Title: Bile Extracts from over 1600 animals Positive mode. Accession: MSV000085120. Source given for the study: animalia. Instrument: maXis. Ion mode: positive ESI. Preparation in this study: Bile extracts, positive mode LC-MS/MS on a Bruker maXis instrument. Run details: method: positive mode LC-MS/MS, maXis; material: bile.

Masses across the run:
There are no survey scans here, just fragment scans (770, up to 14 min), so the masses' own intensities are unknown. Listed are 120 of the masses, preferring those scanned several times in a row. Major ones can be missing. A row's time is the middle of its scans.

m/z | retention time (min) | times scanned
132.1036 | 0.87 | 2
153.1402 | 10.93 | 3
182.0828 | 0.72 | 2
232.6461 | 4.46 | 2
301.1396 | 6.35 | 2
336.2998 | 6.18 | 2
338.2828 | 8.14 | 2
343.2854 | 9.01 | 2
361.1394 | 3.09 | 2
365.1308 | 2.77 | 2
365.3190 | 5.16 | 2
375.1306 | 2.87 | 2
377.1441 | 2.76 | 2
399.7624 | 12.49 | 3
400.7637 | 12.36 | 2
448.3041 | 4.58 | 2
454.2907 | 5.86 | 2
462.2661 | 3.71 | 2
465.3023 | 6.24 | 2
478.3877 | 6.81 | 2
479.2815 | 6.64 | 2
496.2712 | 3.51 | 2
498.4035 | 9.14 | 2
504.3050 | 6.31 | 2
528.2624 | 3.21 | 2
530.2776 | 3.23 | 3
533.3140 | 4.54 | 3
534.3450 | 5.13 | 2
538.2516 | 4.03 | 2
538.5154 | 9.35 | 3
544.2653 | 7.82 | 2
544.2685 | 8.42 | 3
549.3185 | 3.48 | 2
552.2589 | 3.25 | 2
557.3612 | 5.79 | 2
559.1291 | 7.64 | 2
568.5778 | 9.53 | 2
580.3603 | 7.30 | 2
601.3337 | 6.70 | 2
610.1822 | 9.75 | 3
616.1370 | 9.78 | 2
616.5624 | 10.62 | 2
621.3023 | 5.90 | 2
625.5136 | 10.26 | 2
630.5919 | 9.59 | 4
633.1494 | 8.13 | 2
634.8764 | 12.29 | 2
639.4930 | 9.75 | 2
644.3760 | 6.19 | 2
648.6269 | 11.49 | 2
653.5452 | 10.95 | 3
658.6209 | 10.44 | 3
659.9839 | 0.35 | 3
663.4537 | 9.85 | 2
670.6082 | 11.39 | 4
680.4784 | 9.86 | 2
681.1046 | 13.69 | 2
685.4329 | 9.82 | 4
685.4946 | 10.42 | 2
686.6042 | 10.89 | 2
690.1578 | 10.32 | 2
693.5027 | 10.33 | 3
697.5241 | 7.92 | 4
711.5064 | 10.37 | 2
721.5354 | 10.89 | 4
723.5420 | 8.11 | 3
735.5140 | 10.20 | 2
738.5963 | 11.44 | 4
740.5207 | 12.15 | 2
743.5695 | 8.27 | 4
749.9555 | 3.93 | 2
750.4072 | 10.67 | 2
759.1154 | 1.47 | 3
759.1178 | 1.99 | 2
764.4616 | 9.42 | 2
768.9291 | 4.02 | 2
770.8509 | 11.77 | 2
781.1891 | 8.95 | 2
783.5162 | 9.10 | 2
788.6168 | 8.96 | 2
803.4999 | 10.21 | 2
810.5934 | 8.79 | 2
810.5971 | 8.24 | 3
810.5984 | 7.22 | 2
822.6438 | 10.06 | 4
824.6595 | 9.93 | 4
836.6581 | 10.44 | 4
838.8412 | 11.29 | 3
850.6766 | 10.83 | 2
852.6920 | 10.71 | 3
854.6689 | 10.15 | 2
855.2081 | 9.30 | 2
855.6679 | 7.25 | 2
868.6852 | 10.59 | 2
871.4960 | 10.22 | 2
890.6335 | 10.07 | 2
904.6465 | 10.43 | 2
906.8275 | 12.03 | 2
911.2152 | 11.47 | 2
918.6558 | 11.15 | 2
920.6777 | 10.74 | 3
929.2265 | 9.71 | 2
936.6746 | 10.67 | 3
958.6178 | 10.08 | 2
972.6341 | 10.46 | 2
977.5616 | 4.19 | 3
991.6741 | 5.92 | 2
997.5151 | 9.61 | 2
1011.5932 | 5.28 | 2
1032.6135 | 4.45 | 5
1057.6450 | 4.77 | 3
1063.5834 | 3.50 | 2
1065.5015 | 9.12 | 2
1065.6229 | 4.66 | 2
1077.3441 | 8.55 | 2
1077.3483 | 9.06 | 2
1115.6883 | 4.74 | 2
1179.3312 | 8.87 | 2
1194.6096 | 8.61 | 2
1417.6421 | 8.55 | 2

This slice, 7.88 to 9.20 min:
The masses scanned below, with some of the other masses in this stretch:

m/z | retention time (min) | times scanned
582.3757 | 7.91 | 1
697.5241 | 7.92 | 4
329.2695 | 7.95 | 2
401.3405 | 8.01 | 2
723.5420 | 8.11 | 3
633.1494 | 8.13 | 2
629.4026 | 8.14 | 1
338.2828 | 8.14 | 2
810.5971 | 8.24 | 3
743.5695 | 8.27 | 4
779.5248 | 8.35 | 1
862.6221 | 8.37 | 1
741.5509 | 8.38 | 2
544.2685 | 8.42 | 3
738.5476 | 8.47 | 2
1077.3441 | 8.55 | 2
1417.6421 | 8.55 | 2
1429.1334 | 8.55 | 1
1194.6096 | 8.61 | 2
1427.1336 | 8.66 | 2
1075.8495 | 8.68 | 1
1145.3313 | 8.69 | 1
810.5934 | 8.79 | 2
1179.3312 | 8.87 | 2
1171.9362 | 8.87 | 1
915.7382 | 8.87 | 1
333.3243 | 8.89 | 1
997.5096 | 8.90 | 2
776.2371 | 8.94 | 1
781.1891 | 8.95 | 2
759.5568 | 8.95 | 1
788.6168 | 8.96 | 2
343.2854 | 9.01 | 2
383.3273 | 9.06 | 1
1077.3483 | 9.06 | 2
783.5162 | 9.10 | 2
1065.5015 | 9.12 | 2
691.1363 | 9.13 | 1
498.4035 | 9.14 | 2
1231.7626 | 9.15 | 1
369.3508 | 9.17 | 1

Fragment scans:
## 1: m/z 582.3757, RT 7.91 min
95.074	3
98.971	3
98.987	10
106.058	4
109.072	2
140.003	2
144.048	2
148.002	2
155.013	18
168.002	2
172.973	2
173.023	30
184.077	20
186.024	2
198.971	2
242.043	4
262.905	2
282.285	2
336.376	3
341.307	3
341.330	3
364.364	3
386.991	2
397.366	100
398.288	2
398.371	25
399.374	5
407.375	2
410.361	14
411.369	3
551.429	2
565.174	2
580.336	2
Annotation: Composition C28H57NO9P+; not identified further.

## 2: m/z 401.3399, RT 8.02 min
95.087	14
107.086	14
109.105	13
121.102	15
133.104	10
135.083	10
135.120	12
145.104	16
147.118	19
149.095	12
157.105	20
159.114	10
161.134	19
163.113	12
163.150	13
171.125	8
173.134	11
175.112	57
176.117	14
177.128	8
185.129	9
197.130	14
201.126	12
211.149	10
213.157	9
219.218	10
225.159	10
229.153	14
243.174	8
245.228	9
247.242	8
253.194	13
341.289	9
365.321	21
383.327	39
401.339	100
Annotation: Composition C27H45O2+; not identified further. A better scan would help confirm this.

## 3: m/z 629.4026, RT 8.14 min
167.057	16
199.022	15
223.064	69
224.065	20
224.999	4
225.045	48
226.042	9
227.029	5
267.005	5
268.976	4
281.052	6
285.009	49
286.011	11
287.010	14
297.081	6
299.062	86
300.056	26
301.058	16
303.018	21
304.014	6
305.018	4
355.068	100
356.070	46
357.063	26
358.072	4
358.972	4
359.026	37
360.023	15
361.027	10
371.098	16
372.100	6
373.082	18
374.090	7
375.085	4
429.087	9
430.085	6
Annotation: Reads as siloxane background ion.

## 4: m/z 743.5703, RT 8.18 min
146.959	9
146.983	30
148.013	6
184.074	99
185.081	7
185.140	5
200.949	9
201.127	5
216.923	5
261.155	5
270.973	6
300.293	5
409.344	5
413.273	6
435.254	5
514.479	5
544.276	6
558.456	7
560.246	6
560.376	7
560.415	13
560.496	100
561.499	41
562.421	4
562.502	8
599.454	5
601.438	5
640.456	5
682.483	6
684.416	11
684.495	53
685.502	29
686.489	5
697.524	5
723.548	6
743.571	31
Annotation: Composition C39H81N2NaO7P+; not identified further.
Peak formulas, by exact mass:
m/z 743.571 precursor
m/z 697.524 C37H75N2NaO6P+ loss of C2H6O
m/z 684.495 C36H72NNaO7P+ loss of C3H9N
m/z 601.438 C30H63N2NaO6P+
m/z 599.454 C31H65N2NaO5P+
m/z 435.254 C21H40O7P+
m/z 300.293 C18H38NO2+
m/z 148.013 C2H8NNaO3P+
m/z 146.983 C2H5NaO4P+
m/z 146.959 C2N2O4P+

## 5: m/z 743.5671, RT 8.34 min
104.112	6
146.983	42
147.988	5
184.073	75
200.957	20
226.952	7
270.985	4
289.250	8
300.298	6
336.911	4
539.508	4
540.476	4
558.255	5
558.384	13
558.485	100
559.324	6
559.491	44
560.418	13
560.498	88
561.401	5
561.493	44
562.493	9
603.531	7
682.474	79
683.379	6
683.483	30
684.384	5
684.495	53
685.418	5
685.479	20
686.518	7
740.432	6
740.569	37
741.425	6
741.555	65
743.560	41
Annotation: Probably SM 34:0;O3, C39H81N2O7P, as [M+Na]+. A better scan would help confirm this.
Peak formulas, by exact mass:
m/z 684.495 C36H72NNaO7P+ loss of C3H9N
m/z 146.983 C2H5NaO4P+

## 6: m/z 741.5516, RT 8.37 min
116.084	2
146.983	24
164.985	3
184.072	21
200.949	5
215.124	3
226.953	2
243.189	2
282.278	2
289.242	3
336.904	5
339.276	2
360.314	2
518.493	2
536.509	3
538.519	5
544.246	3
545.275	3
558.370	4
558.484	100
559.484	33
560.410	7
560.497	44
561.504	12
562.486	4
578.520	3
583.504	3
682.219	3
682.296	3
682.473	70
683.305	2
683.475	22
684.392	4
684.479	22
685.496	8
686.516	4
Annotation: Lipid SM 34:1;O3 (C39H79N2O7P, [M+Na]+); chains and positions are not fixed.
Peak formulas, by exact mass:
m/z 685.496 C35H71N2NaO7P+ loss of C4H8
m/z 538.519 C34H68NO3+
m/z 146.983 C2H5NaO4P+

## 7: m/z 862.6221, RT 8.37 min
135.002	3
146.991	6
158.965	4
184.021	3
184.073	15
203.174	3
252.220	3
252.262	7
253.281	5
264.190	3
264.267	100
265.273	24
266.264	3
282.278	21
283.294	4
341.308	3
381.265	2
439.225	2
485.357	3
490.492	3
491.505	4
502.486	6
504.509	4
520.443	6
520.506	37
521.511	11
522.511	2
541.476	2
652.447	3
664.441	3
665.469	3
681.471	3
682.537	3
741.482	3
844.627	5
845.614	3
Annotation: Composition C46H88NO13+; not identified further. A better scan would help confirm this.

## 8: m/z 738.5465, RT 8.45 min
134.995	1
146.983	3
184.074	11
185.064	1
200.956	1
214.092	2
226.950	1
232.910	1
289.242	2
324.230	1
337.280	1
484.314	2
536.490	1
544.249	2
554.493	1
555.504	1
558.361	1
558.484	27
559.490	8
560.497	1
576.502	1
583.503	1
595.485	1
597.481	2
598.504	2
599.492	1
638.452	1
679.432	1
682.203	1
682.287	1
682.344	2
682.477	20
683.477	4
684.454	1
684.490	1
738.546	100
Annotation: Tentatively the lipid PC O-34:5 (C42H76NO7P, [M+H]+). A better scan would help confirm this.
Peak formulas, by exact mass:
m/z 738.546 precursor
m/z 576.502 C36H66NO4+
m/z 558.361 C29H53NO7P+
m/z 554.493 C37H64NO2+
m/z 184.074 C5H15NO4P+

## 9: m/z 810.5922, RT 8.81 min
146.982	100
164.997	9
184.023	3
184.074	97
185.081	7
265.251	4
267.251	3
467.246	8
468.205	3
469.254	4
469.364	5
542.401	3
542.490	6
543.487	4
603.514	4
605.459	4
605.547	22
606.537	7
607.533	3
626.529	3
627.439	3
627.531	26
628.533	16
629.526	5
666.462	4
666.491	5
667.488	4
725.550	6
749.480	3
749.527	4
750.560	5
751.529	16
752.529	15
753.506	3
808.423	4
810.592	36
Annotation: Composition C44H86NNaO8P+; not identified further.
Peak formulas, by exact mass:
m/z 751.529 C41H77NaO8P+ loss of C3H9N
m/z 605.459 C33H66O7P+
m/z 542.490 C34H65NNaO2+
m/z 185.081 C9H13O4+
m/z 146.982 C2H5NaO4P+

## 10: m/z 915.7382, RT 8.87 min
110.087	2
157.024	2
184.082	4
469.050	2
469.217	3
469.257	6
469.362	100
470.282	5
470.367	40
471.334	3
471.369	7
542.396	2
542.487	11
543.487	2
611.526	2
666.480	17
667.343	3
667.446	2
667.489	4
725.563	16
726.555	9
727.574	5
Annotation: Best ion formula, uncertain: C58H100NaO6+. A better scan would help confirm this.

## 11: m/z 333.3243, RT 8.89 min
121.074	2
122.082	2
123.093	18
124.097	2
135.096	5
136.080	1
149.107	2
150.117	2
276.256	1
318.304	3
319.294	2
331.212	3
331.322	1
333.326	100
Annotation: Ion C22H41N2+, likely [M+H]+ of C22H40N2; structure open. A better scan would help confirm this.
Peak formulas, by exact mass:
m/z 318.304 C21H38N2+•
m/z 150.117 C9H14N2+•
m/z 149.107 C9H13N2+
m/z 123.093 C7H11N2+

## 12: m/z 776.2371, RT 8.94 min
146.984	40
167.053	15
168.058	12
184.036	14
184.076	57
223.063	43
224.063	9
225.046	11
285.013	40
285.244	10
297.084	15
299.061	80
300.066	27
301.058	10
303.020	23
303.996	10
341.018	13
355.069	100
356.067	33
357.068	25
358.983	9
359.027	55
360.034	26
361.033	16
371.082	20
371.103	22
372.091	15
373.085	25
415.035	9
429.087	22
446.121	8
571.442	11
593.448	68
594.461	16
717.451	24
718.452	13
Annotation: Reads as siloxane background ion.

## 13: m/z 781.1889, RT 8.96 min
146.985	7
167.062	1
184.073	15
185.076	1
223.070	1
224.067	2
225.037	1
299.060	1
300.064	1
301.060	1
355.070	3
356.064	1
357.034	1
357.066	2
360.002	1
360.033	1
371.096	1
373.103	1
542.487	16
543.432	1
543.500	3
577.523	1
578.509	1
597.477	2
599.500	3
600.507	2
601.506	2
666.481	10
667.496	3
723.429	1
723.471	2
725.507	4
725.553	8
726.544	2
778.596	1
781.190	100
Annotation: Reads as siloxane background ion. A better scan would help confirm this.

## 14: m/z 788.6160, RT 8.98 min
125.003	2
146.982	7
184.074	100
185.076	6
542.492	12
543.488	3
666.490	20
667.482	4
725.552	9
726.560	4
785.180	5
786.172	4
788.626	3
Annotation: Ion C44H87NO8P+, likely [M+H]+ of C44H86NO8P; structure open.
Peak formulas, by exact mass:
m/z 788.626 precursor
m/z 725.552 C42H78O7P+
m/z 184.074 C5H15NO4P+

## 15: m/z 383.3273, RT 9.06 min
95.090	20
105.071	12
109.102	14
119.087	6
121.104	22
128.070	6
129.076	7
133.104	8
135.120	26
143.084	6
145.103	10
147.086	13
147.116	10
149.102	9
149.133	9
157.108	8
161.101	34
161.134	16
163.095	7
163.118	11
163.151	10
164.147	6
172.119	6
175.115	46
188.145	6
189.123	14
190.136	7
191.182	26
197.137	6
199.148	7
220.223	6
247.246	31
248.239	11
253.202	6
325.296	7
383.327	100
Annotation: By mass alone: 172.119 C6H14N5O+, 161.134 C12H17+, 109.102 C8H13+, 105.071 C8H9+. No confident formula. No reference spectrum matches.

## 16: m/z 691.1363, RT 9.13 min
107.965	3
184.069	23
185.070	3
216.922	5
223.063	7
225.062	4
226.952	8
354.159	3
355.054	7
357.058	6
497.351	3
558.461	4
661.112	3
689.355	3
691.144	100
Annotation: Reads as inorganic or metal-containing ion. A better scan would help confirm this.

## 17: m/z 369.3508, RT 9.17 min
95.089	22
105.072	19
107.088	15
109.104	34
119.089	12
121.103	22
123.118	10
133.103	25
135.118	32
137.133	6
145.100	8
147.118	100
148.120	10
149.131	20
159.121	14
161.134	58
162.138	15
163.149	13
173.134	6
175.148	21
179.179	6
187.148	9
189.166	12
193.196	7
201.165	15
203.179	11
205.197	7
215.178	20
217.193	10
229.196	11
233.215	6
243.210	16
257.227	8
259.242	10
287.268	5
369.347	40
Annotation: Ion C27H45+, likely [M+H-2H2O]+ of C27H48O2; structure open.
Possible structures for C27H48O2 [M+H-2H2O]+ (probability):
5-beta-cholestan-3-beta,6-beta-diol, CC(C)CCCC(C)C1CCC2C3CC(O)C4CC(O)CCC4(C)C3CCC12C 0.13
CC(C)CCCC(C)C1CCC2C3CCC4CC(O)CC(O)C4(C)C3CCC12C 0.06
5beta-cholestane-3alpha,7alpha-diol, CC(C)CCCC(C)C1CCC2C3C(O)CC4CC(O)CCC4(C)C3CCC12C 0.05
5alpha-Hydroxycholesterol, CC(C)CCCC(C)C1CCC2C3CCC4(O)CC(O)CCC4(C)C3CCC12C 0.05
not listed 0.71
Peak formulas, by exact mass:
m/z 259.242 C19H31+
m/z 257.227 C19H29+
m/z 243.210 C18H27+
m/z 229.196 C17H25+
m/z 205.197 C15H25+
m/z 203.179 C15H23+
m/z 201.165 C15H21+
m/z 193.196 C14H25+
m/z 187.148 C14H19+
m/z 175.148 C13H19+
m/z 173.134 C13H17+
m/z 163.149 C12H19+
m/z 161.134 C12H17+
m/z 147.118 C11H15+
m/z 145.100 C11H13+
m/z 137.133 C10H17+
m/z 135.118 C10H15+
m/z 123.118 C9H15+
m/z 121.103 C9H13+

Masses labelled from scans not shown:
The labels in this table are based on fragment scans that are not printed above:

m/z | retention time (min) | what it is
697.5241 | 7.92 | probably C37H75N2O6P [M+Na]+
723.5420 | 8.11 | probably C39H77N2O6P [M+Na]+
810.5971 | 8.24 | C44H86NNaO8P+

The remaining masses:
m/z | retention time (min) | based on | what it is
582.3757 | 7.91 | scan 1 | probably C28H57NO9P+
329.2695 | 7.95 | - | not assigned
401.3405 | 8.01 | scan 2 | probably C27H45O2+
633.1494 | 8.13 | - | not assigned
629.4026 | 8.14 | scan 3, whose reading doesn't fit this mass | not assigned
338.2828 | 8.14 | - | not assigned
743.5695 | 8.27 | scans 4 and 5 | likely SM 34:0;O3, C39H81N2O7P [M+Na]+
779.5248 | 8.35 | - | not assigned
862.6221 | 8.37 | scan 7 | probably C46H88NO13+
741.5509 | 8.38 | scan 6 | SM 34:1;O3, C39H79N2O7P [M+Na]+
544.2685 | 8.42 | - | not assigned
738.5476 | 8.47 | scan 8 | tentatively PC O-34:5, C42H76NO7P [M+H]+
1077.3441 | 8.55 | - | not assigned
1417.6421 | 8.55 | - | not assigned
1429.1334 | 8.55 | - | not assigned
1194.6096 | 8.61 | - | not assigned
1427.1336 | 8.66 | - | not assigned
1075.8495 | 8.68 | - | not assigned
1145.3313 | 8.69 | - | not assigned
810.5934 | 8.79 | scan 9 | C44H86NNaO8P+
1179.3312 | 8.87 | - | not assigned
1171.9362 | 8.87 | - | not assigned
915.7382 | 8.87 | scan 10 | tentatively C58H100NaO6+
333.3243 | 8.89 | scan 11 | probably C22H40N2 [M+H]+
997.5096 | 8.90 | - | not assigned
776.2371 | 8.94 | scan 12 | probably a siloxane background ion
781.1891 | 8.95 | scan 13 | probably a siloxane background ion
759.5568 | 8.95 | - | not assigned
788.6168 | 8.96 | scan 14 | probably C44H86NO8P [M+H]+
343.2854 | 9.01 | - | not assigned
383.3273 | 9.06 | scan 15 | not assigned
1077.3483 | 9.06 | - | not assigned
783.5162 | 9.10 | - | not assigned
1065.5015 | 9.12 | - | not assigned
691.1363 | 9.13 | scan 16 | probably an inorganic or metal-containing ion
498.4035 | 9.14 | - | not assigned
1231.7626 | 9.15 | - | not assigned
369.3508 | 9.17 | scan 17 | probably C27H48O2 [M+H-2H2O]+